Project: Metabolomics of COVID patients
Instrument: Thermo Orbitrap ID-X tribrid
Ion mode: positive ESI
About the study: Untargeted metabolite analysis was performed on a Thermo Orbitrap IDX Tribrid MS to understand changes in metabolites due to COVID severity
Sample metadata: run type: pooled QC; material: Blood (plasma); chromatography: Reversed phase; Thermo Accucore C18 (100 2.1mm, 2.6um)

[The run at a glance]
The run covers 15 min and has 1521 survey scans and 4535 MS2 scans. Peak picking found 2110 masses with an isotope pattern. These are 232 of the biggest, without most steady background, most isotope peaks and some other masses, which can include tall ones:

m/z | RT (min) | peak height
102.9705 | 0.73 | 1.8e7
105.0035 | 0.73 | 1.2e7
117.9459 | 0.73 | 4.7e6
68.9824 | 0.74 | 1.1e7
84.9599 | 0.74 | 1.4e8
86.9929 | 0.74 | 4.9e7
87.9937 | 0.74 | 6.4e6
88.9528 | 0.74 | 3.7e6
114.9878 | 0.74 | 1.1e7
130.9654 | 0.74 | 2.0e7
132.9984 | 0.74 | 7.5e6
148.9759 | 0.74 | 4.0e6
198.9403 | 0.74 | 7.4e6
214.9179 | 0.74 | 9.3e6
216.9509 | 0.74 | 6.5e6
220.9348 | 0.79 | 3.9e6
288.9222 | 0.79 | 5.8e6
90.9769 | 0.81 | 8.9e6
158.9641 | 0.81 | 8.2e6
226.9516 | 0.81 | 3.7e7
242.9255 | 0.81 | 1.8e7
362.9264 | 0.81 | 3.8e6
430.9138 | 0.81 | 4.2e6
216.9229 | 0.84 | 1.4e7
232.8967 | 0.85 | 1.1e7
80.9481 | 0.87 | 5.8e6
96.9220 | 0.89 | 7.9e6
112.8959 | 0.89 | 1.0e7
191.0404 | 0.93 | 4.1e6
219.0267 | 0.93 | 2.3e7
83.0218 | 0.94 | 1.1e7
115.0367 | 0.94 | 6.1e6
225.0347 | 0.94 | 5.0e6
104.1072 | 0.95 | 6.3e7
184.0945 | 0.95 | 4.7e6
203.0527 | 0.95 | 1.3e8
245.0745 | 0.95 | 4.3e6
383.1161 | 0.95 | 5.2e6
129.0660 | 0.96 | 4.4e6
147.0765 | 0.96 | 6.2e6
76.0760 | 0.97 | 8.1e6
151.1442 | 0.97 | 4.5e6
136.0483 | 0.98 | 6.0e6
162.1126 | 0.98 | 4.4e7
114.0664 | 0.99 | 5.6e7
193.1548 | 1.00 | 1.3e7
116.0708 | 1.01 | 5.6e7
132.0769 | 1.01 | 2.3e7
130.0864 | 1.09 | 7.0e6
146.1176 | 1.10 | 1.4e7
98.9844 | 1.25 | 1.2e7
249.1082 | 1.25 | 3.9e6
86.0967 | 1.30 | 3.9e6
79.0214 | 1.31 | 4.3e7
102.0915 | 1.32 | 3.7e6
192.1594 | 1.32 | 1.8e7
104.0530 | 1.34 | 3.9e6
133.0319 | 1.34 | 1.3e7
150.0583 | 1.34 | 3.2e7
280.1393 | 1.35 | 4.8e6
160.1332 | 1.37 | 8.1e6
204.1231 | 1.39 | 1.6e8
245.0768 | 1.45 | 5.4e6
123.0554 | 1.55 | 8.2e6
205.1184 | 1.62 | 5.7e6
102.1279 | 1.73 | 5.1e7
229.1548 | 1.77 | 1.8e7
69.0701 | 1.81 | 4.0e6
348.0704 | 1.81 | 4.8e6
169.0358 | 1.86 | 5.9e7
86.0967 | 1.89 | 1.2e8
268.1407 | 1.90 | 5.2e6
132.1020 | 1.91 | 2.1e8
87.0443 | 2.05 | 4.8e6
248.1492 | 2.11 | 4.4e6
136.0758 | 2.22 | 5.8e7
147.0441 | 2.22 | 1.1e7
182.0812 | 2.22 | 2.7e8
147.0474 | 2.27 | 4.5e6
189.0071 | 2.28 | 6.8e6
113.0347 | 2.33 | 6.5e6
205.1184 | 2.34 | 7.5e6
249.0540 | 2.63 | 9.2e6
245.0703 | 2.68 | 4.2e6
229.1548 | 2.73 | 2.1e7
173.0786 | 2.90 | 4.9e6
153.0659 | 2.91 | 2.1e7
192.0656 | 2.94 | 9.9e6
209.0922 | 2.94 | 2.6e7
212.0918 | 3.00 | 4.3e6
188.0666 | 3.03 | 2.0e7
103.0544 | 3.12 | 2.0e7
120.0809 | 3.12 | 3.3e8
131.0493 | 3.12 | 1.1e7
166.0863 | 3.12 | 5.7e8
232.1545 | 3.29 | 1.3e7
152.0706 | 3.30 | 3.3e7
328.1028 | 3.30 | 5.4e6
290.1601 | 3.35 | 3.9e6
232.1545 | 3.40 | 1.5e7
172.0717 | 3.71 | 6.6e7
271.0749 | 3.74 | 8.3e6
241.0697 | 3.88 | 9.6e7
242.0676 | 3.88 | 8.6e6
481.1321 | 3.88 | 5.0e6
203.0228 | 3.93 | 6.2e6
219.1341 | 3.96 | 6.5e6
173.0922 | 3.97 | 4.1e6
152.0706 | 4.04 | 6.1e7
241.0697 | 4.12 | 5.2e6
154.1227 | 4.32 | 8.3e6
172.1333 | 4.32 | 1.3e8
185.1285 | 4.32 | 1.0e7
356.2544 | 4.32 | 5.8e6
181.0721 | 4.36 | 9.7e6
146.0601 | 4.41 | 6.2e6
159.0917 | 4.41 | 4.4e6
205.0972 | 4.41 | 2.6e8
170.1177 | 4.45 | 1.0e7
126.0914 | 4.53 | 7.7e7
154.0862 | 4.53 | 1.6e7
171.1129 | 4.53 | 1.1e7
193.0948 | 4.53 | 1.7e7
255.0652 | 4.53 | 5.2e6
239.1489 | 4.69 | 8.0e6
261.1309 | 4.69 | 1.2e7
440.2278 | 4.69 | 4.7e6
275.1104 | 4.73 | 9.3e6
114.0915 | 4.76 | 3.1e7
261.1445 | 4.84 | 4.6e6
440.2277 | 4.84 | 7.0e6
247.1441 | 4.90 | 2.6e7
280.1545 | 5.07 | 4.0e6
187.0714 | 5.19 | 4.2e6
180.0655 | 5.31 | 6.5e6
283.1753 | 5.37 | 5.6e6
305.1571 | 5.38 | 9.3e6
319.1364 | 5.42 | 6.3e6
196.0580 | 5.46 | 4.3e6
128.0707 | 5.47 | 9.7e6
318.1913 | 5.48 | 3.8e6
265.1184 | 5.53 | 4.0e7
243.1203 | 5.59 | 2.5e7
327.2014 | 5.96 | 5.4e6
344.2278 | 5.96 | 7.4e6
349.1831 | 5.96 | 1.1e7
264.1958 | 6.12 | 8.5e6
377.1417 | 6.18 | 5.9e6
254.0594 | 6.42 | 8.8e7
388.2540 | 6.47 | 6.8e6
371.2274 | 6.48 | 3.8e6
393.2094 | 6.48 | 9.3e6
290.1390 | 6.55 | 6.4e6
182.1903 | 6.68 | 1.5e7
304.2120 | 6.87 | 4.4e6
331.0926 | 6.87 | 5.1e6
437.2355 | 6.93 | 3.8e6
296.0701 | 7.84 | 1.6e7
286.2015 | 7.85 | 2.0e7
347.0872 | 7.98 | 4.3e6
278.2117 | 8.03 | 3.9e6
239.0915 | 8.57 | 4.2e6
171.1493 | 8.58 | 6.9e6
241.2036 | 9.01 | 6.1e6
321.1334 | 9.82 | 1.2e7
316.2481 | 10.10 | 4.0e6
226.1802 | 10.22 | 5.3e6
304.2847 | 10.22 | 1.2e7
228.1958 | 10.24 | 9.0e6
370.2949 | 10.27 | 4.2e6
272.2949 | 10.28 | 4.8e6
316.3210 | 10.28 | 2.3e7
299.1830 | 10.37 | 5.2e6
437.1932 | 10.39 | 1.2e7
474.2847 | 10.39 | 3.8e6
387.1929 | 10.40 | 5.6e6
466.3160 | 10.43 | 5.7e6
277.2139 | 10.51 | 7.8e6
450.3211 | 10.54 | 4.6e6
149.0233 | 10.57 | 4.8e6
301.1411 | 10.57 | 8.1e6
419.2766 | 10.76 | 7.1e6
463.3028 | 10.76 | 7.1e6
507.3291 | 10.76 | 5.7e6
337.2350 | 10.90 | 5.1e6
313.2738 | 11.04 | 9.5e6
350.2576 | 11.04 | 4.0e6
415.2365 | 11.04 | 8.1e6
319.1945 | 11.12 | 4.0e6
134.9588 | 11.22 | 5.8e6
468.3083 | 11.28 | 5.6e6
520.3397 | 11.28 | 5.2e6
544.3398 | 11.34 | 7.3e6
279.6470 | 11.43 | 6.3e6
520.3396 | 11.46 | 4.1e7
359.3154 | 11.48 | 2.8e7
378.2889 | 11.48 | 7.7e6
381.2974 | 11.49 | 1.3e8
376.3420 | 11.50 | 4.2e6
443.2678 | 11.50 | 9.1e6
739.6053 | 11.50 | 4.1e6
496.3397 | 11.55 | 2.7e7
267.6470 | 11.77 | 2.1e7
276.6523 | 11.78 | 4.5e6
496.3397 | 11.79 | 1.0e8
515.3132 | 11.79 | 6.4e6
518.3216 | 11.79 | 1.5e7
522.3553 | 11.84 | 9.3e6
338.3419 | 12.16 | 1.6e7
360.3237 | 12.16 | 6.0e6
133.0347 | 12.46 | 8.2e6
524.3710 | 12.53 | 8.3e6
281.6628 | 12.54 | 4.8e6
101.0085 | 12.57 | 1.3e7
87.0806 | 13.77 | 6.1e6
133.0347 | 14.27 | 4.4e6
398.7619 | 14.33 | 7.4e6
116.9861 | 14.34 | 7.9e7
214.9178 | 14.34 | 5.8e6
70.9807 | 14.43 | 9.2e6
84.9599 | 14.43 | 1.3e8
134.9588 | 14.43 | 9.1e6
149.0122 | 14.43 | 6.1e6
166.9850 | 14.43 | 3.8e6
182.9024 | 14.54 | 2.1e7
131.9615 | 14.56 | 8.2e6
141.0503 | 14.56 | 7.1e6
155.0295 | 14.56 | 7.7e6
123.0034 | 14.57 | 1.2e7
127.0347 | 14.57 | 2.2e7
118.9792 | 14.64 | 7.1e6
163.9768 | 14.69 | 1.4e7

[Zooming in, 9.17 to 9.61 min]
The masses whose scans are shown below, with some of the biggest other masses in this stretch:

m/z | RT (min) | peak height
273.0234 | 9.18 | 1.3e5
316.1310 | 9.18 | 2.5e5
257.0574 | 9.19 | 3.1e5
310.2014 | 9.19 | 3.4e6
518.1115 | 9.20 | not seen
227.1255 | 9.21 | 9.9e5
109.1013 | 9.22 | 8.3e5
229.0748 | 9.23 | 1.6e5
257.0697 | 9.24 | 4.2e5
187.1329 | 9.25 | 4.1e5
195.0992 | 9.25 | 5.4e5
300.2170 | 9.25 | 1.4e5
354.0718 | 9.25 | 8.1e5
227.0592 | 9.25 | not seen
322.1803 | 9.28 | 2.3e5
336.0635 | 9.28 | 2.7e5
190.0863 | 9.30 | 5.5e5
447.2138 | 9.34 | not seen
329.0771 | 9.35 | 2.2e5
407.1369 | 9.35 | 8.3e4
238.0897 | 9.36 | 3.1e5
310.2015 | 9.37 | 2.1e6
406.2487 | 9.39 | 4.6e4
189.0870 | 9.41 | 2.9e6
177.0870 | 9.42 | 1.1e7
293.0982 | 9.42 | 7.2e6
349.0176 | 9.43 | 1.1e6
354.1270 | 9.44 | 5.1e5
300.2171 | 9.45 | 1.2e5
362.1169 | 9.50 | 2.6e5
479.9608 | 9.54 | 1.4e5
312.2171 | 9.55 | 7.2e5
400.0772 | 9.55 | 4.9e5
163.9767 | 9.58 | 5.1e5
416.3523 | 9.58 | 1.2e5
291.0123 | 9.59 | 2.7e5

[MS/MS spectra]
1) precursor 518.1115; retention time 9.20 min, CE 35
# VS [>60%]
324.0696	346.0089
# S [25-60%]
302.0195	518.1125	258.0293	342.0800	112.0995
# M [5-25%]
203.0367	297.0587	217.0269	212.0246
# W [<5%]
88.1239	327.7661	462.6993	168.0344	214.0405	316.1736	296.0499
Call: [M+H]+ of C24H21ClFN3O7; a weak lead is 1-hydroxymidazolam beta-glucuronide, O=C(O)C1OC(OCc2ncc3n2-c2ccc(Cl)cc2C(c2ccccc2F)=NC3)C(O)C(O)C1O or something close to it. Likely class: Benzodiazepines. A better scan would help confirm this.
Annotated peaks:
- m/z 518.1125 precursor
- m/z 342.0800 C18H14ClFN3O+
- m/z 324.0696 C18H12ClFN3+
- m/z 302.0195 C7H10ClFN3O7+
- m/z 297.0587 C17H11ClFN2+
- m/z 203.0367 C11H8ClN2+
- m/z 168.0344 C4H8ClFN3O+

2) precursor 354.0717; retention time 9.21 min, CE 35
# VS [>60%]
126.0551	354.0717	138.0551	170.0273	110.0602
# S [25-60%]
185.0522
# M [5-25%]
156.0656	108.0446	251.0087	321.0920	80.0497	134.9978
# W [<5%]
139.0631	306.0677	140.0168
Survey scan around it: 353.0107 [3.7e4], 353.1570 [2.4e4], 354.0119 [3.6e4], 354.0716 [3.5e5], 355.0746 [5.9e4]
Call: [M+H]+ of C15H13F2N3O3S, probably 4'-O-Demethyl pantoprazole sulfide, COc1c(CSc2nc3ccc(OC(F)F)cc3[nH]2)[nH]ccc1=O.
Possible structures for C15H13F2N3O3S [M+H]+ (probability):
- 4'-O-Demethyl pantoprazole sulfide, COc1c(CSc2nc3ccc(OC(F)F)cc3[nH]2)[nH]ccc1=O, p=0.70
- something else, p=0.30
Annotated peaks:
- m/z 354.0717 precursor
- m/z 306.0677 C14H10F2N3O3+ loss of CH4S
- m/z 251.0087 C11H5F2N2OS+
- m/z 185.0522 C8H7F2N2O+ (*c1nc2ccc(OC(F)F)cc2[nH]1)
- m/z 138.0551 C7H8NO2+ (*Cc1[nH]ccc(=O)c1OC)
- m/z 126.0551 C6H8NO2+ (*c1[nH]ccc(=O)c1OC)
- m/z 110.0602 C6H8NO+

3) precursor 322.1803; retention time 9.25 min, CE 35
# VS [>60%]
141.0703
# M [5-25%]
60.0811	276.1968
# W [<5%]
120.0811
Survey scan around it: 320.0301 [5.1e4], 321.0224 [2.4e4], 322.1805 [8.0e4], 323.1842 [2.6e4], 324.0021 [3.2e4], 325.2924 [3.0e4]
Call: [M+H]+ of C21H23NO2; a weak lead is Carboxyterbinafine, CN(CC=CC#CC(C)(C)C(=O)O)Cc1cccc2ccccc12 or something close to it.
Possible structures for C21H23NO2 [M+H]+ (probability):
- Carboxyterbinafine, CN(CC=CC#CC(C)(C)C(=O)O)Cc1cccc2ccccc12, p=0.39
- 2-(3,4-dimethoxyphenyl)-N-(naphthalen-1-ylmethyl)ethanamine, COc1ccc(CCNCc2cccc3ccccc23)cc1OC, p=0.05
- something else, p=0.56
Annotated peaks:
- m/z 141.0703 C11H9+
- m/z 120.0811 C8H10N+
- m/z 60.0811 C3H10N+

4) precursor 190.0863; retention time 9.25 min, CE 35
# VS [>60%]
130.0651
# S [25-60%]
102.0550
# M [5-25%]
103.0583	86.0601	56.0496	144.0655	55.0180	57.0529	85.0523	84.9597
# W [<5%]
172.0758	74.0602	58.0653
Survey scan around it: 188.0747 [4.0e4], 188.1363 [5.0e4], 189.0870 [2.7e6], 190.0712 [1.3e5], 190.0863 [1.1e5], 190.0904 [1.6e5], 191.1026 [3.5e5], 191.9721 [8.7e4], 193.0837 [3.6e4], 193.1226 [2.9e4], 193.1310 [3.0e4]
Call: Tentatively Indole-3-propionic acid, O=C(O)CCc1c[nH]c2ccccc12 (C11H11NO2, [M+H]+). The spectrum may be mixed.
Possible structures for C11H11NO2 [M+H]+ (probability):
- Indole-3-propionic acid, O=C(O)CCc1c[nH]c2ccccc12, p=0.69
- something else, p=0.31
Annotated peaks:
- m/z 172.0758 C11H10NO+ loss of H2O
- m/z 130.0651 C9H8N+ loss of C2H4O2
- m/z 102.0550 C4H8NO2+ loss of C7H4
- m/z 86.0601 C4H8NO+
- m/z 74.0602 C3H8NO+
- m/z 58.0653 C3H8N+
- m/z 56.0496 C3H6N+
- m/z 55.0180 C3H3O+

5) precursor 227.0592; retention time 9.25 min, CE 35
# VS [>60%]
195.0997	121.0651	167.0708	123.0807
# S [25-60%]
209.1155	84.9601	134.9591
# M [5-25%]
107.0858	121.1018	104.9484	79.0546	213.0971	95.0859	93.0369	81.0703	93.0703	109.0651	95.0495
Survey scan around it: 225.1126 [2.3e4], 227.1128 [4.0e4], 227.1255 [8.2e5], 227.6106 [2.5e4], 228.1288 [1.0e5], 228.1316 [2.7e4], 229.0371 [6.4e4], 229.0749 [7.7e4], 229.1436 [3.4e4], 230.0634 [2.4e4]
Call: Low-mass fragments fit 123.0807 C8H11O+, 121.0651 C8H9O+, 109.0651 C7H9O+, 107.0858 C8H11+, 95.0859 C7H11+, 95.0495 C6H7O+, 93.0703 C7H9+, 81.0703 C6H9+, 79.0546 C6H7+. Formula: undetermined. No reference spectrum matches.

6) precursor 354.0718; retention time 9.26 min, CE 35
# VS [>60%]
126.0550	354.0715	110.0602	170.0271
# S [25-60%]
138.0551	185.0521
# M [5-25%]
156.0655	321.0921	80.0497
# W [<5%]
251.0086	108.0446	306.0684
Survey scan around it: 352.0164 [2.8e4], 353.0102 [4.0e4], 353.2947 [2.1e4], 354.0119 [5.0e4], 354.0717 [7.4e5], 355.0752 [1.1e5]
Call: [M+H]+ of C15H13F2N3O3S, probably 4'-O-Demethyl pantoprazole sulfide, COc1c(CSc2nc3ccc(OC(F)F)cc3[nH]2)[nH]ccc1=O.
Possible structures for C15H13F2N3O3S [M+H]+ (probability):
- 4'-O-Demethyl pantoprazole sulfide, COc1c(CSc2nc3ccc(OC(F)F)cc3[nH]2)[nH]ccc1=O, p=0.71
- something else, p=0.29
Annotated peaks:
- m/z 354.0715 precursor
- m/z 306.0684 C14H10F2N3O3+ loss of CH4S
- m/z 251.0086 C11H5F2N2OS+
- m/z 185.0521 C8H7F2N2O+ (*c1nc2ccc(OC(F)F)cc2[nH]1)
- m/z 170.0271 C7H8NO2S+ (*SCc1[nH]ccc(=O)c1OC)
- m/z 138.0551 C7H8NO2+ (*Cc1[nH]ccc(=O)c1OC)
- m/z 126.0550 C6H8NO2+ (*c1[nH]ccc(=O)c1OC)
- m/z 110.0602 C6H8NO+

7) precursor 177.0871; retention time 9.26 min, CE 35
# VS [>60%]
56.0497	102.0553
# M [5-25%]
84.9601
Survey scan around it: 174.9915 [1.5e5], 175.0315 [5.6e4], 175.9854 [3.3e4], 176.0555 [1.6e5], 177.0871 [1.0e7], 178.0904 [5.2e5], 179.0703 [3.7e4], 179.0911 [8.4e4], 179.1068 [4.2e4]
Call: Likely formula C6H12N2O4 ([M+H]+, ion C6H13N2O4+).
Possible structures for C6H12N2O4 [M+H]+ (probability):
- Ethylenediaminediacetic acid, O=C(O)CNCCNCC(=O)O, p=0.41
- 2-amino-3-(carboxymethylamino)butanoic acid, CC(NCC(=O)O)C(N)C(=O)O, p=0.05
- 2-amino-4-(carboxymethylamino)butanoic acid, NC(CCNCC(=O)O)C(=O)O (in silico), p=0.03
- something else, p=0.51
Annotated peaks:
- m/z 102.0553 C4H8NO2+ loss of C2H5NO2
- m/z 56.0497 C3H6N+

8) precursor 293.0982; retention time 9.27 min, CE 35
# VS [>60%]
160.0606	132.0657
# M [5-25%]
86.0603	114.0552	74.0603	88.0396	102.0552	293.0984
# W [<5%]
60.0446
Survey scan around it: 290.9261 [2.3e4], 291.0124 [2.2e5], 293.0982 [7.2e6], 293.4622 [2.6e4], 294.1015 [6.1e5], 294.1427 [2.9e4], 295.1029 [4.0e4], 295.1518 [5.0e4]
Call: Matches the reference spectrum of EDTA. Formula C10H16N2O8, ion [M+H]+, structure O=C(O)CN(CCN(CC(=O)O)CC(=O)O)CC(=O)O.
Annotated peaks:
- m/z 293.0984 precursor
- m/z 160.0606 C6H10NO4+ (*CCN(CC(=O)O)CC(=O)O)
- m/z 132.0657 C5H10NO3+
- m/z 114.0552 C5H8NO2+
- m/z 102.0552 C4H8NO2+
- m/z 88.0396 C3H6NO2+
- m/z 86.0603 C4H8NO+
- m/z 74.0603 C3H8NO+
- m/z 60.0446 C2H6NO+

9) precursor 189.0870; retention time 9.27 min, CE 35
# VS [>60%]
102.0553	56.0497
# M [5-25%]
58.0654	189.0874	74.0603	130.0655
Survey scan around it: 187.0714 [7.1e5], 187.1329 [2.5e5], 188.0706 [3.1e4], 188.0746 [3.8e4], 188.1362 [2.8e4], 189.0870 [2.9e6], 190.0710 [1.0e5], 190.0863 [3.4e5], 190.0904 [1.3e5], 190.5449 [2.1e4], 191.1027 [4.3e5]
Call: Tentatively 2-[3-(carboxymethyl)imidazolidin-1-yl]acetic acid, O=C(O)CN1CCN(CC(=O)O)C1 (C7H12N2O4, [M+H]+).
Possible structures for C7H12N2O4 [M+H]+ (probability):
- 2-[3-(carboxymethyl)imidazolidin-1-yl]acetic acid, O=C(O)CN1CCN(CC(=O)O)C1, p=0.62
- something else, p=0.38
Annotated peaks:
- m/z 189.0874 precursor
- m/z 102.0553 C4H8NO2+ loss of C3H5NO2
- m/z 74.0603 C3H8NO+
- m/z 58.0654 C3H8N+
- m/z 56.0497 C3H6N+

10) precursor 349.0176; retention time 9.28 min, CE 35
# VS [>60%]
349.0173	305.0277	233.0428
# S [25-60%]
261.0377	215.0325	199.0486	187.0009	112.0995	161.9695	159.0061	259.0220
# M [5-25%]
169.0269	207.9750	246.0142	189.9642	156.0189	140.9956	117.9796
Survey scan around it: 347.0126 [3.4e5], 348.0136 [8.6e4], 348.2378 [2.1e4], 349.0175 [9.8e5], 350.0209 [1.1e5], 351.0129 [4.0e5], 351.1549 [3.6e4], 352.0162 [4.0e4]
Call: Neutral losses: CO2 to 305.0277. Formula: undetermined. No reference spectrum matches.

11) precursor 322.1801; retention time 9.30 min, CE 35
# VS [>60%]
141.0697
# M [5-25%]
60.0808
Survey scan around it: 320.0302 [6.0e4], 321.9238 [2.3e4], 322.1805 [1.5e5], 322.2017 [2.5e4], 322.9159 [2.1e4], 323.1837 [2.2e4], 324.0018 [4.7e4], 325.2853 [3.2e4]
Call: Ion formula probably C21H24NO2+.
Annotated peaks:
- m/z 141.0697 C11H9+
- m/z 60.0808 C3H10N+

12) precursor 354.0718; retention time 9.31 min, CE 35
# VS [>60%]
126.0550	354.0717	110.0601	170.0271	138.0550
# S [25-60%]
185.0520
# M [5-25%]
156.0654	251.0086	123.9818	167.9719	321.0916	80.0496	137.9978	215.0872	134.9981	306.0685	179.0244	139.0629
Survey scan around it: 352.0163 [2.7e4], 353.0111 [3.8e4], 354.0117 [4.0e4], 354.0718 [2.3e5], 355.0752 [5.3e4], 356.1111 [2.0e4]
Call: Tentatively 4'-O-Demethyl pantoprazole sulfide, COc1c(CSc2nc3ccc(OC(F)F)cc3[nH]2)[nH]ccc1=O (C15H13F2N3O3S, [M+H]+). Likely class: Benzimidazoles.
Possible structures for C15H13F2N3O3S [M+H]+ (probability):
- 4'-O-Demethyl pantoprazole sulfide, COc1c(CSc2nc3ccc(OC(F)F)cc3[nH]2)[nH]ccc1=O, p=0.69
- something else, p=0.31
Annotated peaks:
- m/z 354.0717 precursor
- m/z 306.0685 C14H10F2N3O3+ loss of CH4S
- m/z 251.0086 C11H5F2N2OS+
- m/z 170.0271 C7H8NO2S+
- m/z 138.0550 C7H8NO2+
- m/z 126.0550 C6H8NO2+
- m/z 110.0601 C6H8NO+
- m/z 80.0496 C5H6N+

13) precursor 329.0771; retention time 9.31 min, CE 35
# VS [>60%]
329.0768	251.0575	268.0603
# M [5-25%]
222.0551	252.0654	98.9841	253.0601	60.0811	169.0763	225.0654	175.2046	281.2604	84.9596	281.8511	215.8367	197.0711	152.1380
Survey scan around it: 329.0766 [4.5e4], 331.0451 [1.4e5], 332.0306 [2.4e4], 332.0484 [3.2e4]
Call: Tentative formulas, best first: C16H13N2O6+, score 0.79. Top candidate: [M+H]+ of C16H12N2O6. Assuming C16H13N2O6+: assigned ions: 268.0603 C15H10NO4+, 252.0654 C15H10NO3+, 225.0654 C13H9N2O2+, 222.0551 C14H8NO2+, 197.0711 C12H9N2O+, 169.0763 C11H9N2+. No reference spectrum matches.

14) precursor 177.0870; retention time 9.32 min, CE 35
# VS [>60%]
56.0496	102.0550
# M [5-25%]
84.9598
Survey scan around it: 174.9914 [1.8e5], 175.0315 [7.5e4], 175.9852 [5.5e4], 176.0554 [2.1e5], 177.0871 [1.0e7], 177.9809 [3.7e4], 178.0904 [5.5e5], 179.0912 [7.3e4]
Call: Likely formula C6H12N2O4 ([M+H]+, ion C6H13N2O4+). Likely class: Carboxylic acids and derivatives.
Possible structures for C6H12N2O4 [M+H]+ (probability):
- Ethylenediaminediacetic acid, O=C(O)CNCCNCC(=O)O, p=0.41
- 2-[2-aminoethyl(carboxymethyl)amino]acetic acid, NCCN(CC(=O)O)CC(=O)O, p=0.11
- something else, p=0.48
Annotated peaks:
- m/z 102.0550 C4H8NO2+ loss of C2H5NO2
- m/z 56.0496 C3H6N+

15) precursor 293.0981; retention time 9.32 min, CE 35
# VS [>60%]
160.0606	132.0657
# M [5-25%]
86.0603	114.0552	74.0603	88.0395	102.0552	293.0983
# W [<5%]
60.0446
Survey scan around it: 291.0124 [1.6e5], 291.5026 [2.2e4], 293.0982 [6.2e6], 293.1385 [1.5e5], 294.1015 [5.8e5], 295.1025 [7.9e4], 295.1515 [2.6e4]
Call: EDTA, C10H16N2O8, [M+H]+, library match (level 2). SMILES C(=O)(O)CN(CCN(CC(=O)O)CC(=O)O)CC(=O)O.
Annotated peaks:
- m/z 293.0983 precursor
- m/z 160.0606 C6H10NO4+ (*CCN(CC(=O)O)CC(=O)O)
- m/z 132.0657 C5H10NO3+
- m/z 114.0552 C5H8NO2+
- m/z 102.0552 C4H8NO2+
- m/z 88.0395 C3H6NO2+
- m/z 86.0603 C4H8NO+
- m/z 74.0603 C3H8NO+
- m/z 60.0446 C2H6NO+

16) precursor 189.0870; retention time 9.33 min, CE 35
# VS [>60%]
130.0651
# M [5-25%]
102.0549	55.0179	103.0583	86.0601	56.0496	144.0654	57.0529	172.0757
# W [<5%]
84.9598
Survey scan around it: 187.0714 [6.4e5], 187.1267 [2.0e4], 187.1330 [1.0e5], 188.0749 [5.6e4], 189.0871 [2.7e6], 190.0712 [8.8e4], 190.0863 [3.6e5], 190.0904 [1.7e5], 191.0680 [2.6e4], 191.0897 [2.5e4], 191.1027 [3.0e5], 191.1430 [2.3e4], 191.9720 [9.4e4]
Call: Composition C7H13N2O4+; not identified further. A better scan would help confirm this. Some main peaks are unassigned, so the spectrum may be mixed.

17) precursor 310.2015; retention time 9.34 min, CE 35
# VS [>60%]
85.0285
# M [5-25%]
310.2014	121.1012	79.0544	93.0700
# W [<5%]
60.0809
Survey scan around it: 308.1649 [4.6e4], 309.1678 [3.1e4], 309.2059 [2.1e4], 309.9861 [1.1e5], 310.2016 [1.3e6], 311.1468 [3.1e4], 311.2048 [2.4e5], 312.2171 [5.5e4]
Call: Composition C17H28NO4+; not identified further. Likely class: Fatty Acyls.
Annotated peaks:
- m/z 310.2014 precursor
- m/z 121.1012 C9H13+
- m/z 93.0700 C7H9+
- m/z 85.0285 C4H5O2+
- m/z 79.0544 C6H7+
- m/z 60.0809 C3H10N+

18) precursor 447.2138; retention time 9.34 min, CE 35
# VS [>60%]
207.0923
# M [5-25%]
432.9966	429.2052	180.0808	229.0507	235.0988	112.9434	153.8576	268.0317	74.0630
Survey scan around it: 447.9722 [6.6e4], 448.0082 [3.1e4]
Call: Tentatively Olmesartan, CCCc1nc(C(C)(C)O)c(C(=O)O)n1Cc1ccc(-c2ccccc2-c2nn[nH]n2)cc1 (C24H26N6O3, [M+H]+).
Possible structures for C24H26N6O3 [M+H]+ (probability):
- Olmesartan, CCCc1nc(C(C)(C)O)c(C(=O)O)n1Cc1ccc(-c2ccccc2-c2nn[nH]n2)cc1, p=0.62
- something else, p=0.38
Annotated peaks:
- m/z 235.0988 C14H11N4+
- m/z 207.0923 C14H11N2+
- m/z 180.0808 C13H10N+

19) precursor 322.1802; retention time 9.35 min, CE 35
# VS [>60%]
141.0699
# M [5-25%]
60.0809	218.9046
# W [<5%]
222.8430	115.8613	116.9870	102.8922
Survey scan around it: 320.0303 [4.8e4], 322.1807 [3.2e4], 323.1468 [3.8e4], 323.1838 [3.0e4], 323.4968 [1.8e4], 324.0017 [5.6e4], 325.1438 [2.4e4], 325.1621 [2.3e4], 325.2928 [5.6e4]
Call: Low-mass fragments fit 141.0699 C11H9+, 60.0809 C3H10N+. Formula: undetermined. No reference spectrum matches.

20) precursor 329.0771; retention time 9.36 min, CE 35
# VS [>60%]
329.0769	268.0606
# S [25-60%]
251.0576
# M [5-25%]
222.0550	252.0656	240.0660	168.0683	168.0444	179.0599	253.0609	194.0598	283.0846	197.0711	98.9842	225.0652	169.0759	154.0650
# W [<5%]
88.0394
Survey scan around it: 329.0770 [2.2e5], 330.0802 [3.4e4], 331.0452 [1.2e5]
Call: Tentative formulas, best first: C16H13N2O6+, score 0.82. Top candidate: [M+H]+ of C16H12N2O6. Assuming C16H13N2O6+: fragments: 268.0606 C15H10NO4+, 252.0656 C15H10NO3+, 240.0660 C14H10NO3+, 225.0652 C13H9N2O2+, 222.0550 C14H8NO2+, 197.0711 C12H9N2O+, 194.0598 C13H8NO+, 179.0599 C12H7N2+, 169.0759 C11H9N2+, 168.0444 C11H6NO+, 154.0650 C11H8N+, 88.0394 C3H6NO2+. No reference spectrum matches.

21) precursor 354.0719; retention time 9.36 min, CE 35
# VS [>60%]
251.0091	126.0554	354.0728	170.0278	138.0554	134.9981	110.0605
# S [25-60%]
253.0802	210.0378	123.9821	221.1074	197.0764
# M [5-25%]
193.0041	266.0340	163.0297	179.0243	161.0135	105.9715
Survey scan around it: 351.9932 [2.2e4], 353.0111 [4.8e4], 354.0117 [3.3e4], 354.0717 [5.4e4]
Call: Tentatively 4'-O-Demethyl pantoprazole sulfide, COc1c(CSc2nc3ccc(OC(F)F)cc3[nH]2)[nH]ccc1=O (C15H13F2N3O3S, [M+H]+).
Possible structures for C15H13F2N3O3S [M+H]+ (probability):
- 4'-O-Demethyl pantoprazole sulfide, COc1c(CSc2nc3ccc(OC(F)F)cc3[nH]2)[nH]ccc1=O, p=0.60
- something else, p=0.40
Annotated peaks:
- m/z 354.0728 precursor
- m/z 253.0802 C12H14FN2OS+
- m/z 251.0091 C11H5F2N2OS+

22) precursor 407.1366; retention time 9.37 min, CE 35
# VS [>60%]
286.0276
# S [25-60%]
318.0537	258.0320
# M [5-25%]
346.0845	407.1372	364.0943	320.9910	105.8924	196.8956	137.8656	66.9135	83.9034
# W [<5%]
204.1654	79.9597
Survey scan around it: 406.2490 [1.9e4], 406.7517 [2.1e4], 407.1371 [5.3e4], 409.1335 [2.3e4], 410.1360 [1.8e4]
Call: [M+H]+ of C20H23ClN2O5, probably Amlodipine metabolite M9, CCOC(=O)c1c(COCCN)nc(C)c(C(=O)OC)c1-c1ccccc1Cl.

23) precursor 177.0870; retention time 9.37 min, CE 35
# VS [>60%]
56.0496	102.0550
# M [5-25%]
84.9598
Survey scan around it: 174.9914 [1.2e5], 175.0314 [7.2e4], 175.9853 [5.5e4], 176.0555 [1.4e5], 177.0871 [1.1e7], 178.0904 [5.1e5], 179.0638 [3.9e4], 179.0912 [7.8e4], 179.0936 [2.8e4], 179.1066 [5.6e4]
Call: Likely formula C6H12N2O4 ([M+H]+, ion C6H13N2O4+). Likely class: Carboxylic acids and derivatives.
Possible structures for C6H12N2O4 [M+H]+ (probability):
- Ethylenediaminediacetic acid, O=C(O)CNCCNCC(=O)O, p=0.41
- 2-amino-3-(carboxymethylamino)butanoic acid, CC(NCC(=O)O)C(N)C(=O)O, p=0.05
- 2-amino-4-(carboxymethylamino)butanoic acid, NC(CCNCC(=O)O)C(=O)O (in silico), p=0.03
- something else, p=0.51
Annotated peaks:
- m/z 102.0550 C4H8NO2+ loss of C2H5NO2
- m/z 56.0496 C3H6N+

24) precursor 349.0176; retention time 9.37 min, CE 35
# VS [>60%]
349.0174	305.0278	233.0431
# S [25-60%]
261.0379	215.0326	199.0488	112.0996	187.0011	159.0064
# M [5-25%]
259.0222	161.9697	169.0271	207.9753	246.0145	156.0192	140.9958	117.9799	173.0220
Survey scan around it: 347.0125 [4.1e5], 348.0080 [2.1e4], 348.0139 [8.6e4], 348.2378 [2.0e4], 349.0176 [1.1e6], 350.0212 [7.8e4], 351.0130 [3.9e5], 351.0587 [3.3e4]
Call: Neutral losses: CO2 to 305.0278. Formula: undetermined. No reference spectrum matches.

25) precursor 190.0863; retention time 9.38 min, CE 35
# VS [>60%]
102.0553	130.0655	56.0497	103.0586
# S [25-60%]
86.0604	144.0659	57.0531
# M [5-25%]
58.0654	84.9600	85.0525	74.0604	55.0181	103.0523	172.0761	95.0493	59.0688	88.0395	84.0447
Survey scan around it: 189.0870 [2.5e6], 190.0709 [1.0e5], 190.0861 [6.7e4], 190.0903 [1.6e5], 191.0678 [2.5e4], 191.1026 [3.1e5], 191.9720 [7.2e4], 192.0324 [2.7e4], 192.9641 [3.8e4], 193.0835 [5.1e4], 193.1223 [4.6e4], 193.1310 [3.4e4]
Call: Neutral losses: C2H4O2 to 130.0655. Low-mass fragments fit 130.0655 C9H8N+, 95.0493 C6H7O+, 84.0447 C4H6NO+, 58.0654 C3H8N+, 56.0497 C3H6N+, 55.0181 C3H3O+. Formula: undetermined. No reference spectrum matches. The spectrum may be mixed.

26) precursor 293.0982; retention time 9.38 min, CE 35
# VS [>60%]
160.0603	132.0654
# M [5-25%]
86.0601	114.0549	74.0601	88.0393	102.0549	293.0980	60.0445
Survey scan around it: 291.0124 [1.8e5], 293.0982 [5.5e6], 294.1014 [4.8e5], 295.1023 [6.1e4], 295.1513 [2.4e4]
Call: Level 2: EDTA | C10H16N2O8 | [M+H]+ | O=C(O)CN(CCN(CC(=O)O)CC(=O)O)CC(=O)O.
Annotated peaks:
- m/z 293.0980 precursor
- m/z 160.0603 C6H10NO4+ (*CCN(CC(=O)O)CC(=O)O)
- m/z 132.0654 C5H10NO3+
- m/z 114.0549 C5H8NO2+
- m/z 102.0549 C4H8NO2+
- m/z 88.0393 C3H6NO2+
- m/z 86.0601 C4H8NO+
- m/z 74.0601 C3H8NO+
- m/z 60.0445 C2H6NO+

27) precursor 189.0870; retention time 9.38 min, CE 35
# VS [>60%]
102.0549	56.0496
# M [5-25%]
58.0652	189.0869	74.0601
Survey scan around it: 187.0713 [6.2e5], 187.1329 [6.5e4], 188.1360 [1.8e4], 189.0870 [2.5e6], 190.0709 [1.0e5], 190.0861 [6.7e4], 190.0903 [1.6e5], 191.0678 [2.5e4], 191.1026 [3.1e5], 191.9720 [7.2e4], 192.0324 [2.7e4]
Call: Composition C7H13N2O4+; not identified further.
Annotated peaks:
- m/z 189.0869 precursor
- m/z 102.0549 C4H8NO2+ loss of C3H5NO2
- m/z 74.0601 C3H8NO+
- m/z 58.0652 C3H8N+
- m/z 56.0496 C3H6N+

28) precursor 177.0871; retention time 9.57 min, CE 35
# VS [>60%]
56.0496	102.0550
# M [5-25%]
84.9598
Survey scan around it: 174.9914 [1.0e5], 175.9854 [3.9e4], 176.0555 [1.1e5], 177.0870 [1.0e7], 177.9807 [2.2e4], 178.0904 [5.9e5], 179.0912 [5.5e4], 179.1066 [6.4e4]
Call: Likely formula C6H12N2O4 ([M+H]+, ion C6H13N2O4+). Likely class: Carboxylic acids and derivatives.
Possible structures for C6H12N2O4 [M+H]+ (probability):
- Ethylenediaminediacetic acid, O=C(O)CNCCNCC(=O)O, p=0.41
- 2-amino-3-(carboxymethylamino)butanoic acid, CC(NCC(=O)O)C(N)C(=O)O, p=0.05
- 2-amino-4-(carboxymethylamino)butanoic acid, NC(CCNCC(=O)O)C(=O)O (in silico), p=0.03
- something else, p=0.51
Annotated peaks:
- m/z 102.0550 C4H8NO2+ loss of C2H5NO2
- m/z 56.0496 C3H6N+

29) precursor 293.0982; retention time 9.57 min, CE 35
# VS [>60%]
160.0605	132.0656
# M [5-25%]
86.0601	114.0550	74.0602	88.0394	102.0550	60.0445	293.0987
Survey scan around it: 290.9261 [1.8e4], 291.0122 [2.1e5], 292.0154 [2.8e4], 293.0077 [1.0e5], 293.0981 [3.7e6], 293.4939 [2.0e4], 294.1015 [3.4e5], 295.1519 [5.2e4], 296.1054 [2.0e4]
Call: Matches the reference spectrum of EDTA. Formula C10H16N2O8, ion [M+H]+, structure O=C(O)CN(CCN(CC(=O)O)CC(=O)O)CC(=O)O.
Annotated peaks:
- m/z 293.0987 precursor
- m/z 160.0605 C6H10NO4+ (*CCN(CC(=O)O)CC(=O)O)
- m/z 132.0656 C5H10NO3+
- m/z 114.0550 C5H8NO2+
- m/z 102.0550 C4H8NO2+
- m/z 88.0394 C3H6NO2+
- m/z 86.0601 C4H8NO+
- m/z 74.0602 C3H8NO+
- m/z 60.0445 C2H6NO+

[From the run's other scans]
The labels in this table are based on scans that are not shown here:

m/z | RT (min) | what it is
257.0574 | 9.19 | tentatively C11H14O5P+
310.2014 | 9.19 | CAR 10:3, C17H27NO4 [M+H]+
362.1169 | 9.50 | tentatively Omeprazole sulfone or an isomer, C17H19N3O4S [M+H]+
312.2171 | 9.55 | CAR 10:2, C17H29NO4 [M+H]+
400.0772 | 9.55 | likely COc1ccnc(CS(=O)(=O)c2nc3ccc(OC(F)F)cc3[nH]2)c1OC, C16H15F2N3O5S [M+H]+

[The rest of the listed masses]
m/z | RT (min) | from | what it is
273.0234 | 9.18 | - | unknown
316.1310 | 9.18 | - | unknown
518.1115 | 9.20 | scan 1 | tentatively 1-hydroxymidazolam beta-glucuronide or an isomer, C24H21ClFN3O7 [M+H]+ (not in the survey scan, so doubtful)
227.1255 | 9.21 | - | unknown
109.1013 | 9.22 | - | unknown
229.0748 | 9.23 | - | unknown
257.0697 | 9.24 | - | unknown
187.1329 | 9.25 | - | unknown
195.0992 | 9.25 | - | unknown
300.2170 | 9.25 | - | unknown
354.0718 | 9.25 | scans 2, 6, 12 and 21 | likely 4'-O-Demethyl pantoprazole sulfide, C15H13F2N3O3S [M+H]+
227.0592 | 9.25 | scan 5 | unknown
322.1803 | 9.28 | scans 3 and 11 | tentatively Carboxyterbinafine or an isomer, C21H23NO2 [M+H]+
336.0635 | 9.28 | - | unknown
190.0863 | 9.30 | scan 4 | tentatively Indole-3-propionic acid, C11H11NO2 [M+H]+ (the spectrum may be mixed)
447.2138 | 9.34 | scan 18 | tentatively Olmesartan, C24H26N6O3 [M+H]+ (not in the survey scan, so doubtful)
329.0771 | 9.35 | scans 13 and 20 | unknown
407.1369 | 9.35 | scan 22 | likely Amlodipine metabolite M9, C20H23ClN2O5 [M+H]+
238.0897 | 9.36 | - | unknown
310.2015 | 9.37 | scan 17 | C17H28NO4+
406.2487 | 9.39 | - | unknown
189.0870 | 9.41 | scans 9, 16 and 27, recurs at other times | tentatively 2-[3-(carboxymethyl)imidazolidin-1-yl]acetic acid, C7H12N2O4 [M+H]+ (perhaps background, or a peak's tail)
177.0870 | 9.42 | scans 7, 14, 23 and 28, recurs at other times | probably C6H12N2O4 [M+H]+ (perhaps background, or a peak's tail)
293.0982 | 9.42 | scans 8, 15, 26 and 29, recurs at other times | putatively EDTA, C10H16N2O8 [M+H]+, usually a lab contaminant (perhaps background, or a peak's tail)
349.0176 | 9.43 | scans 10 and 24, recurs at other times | unknown (perhaps background, or a peak's tail)
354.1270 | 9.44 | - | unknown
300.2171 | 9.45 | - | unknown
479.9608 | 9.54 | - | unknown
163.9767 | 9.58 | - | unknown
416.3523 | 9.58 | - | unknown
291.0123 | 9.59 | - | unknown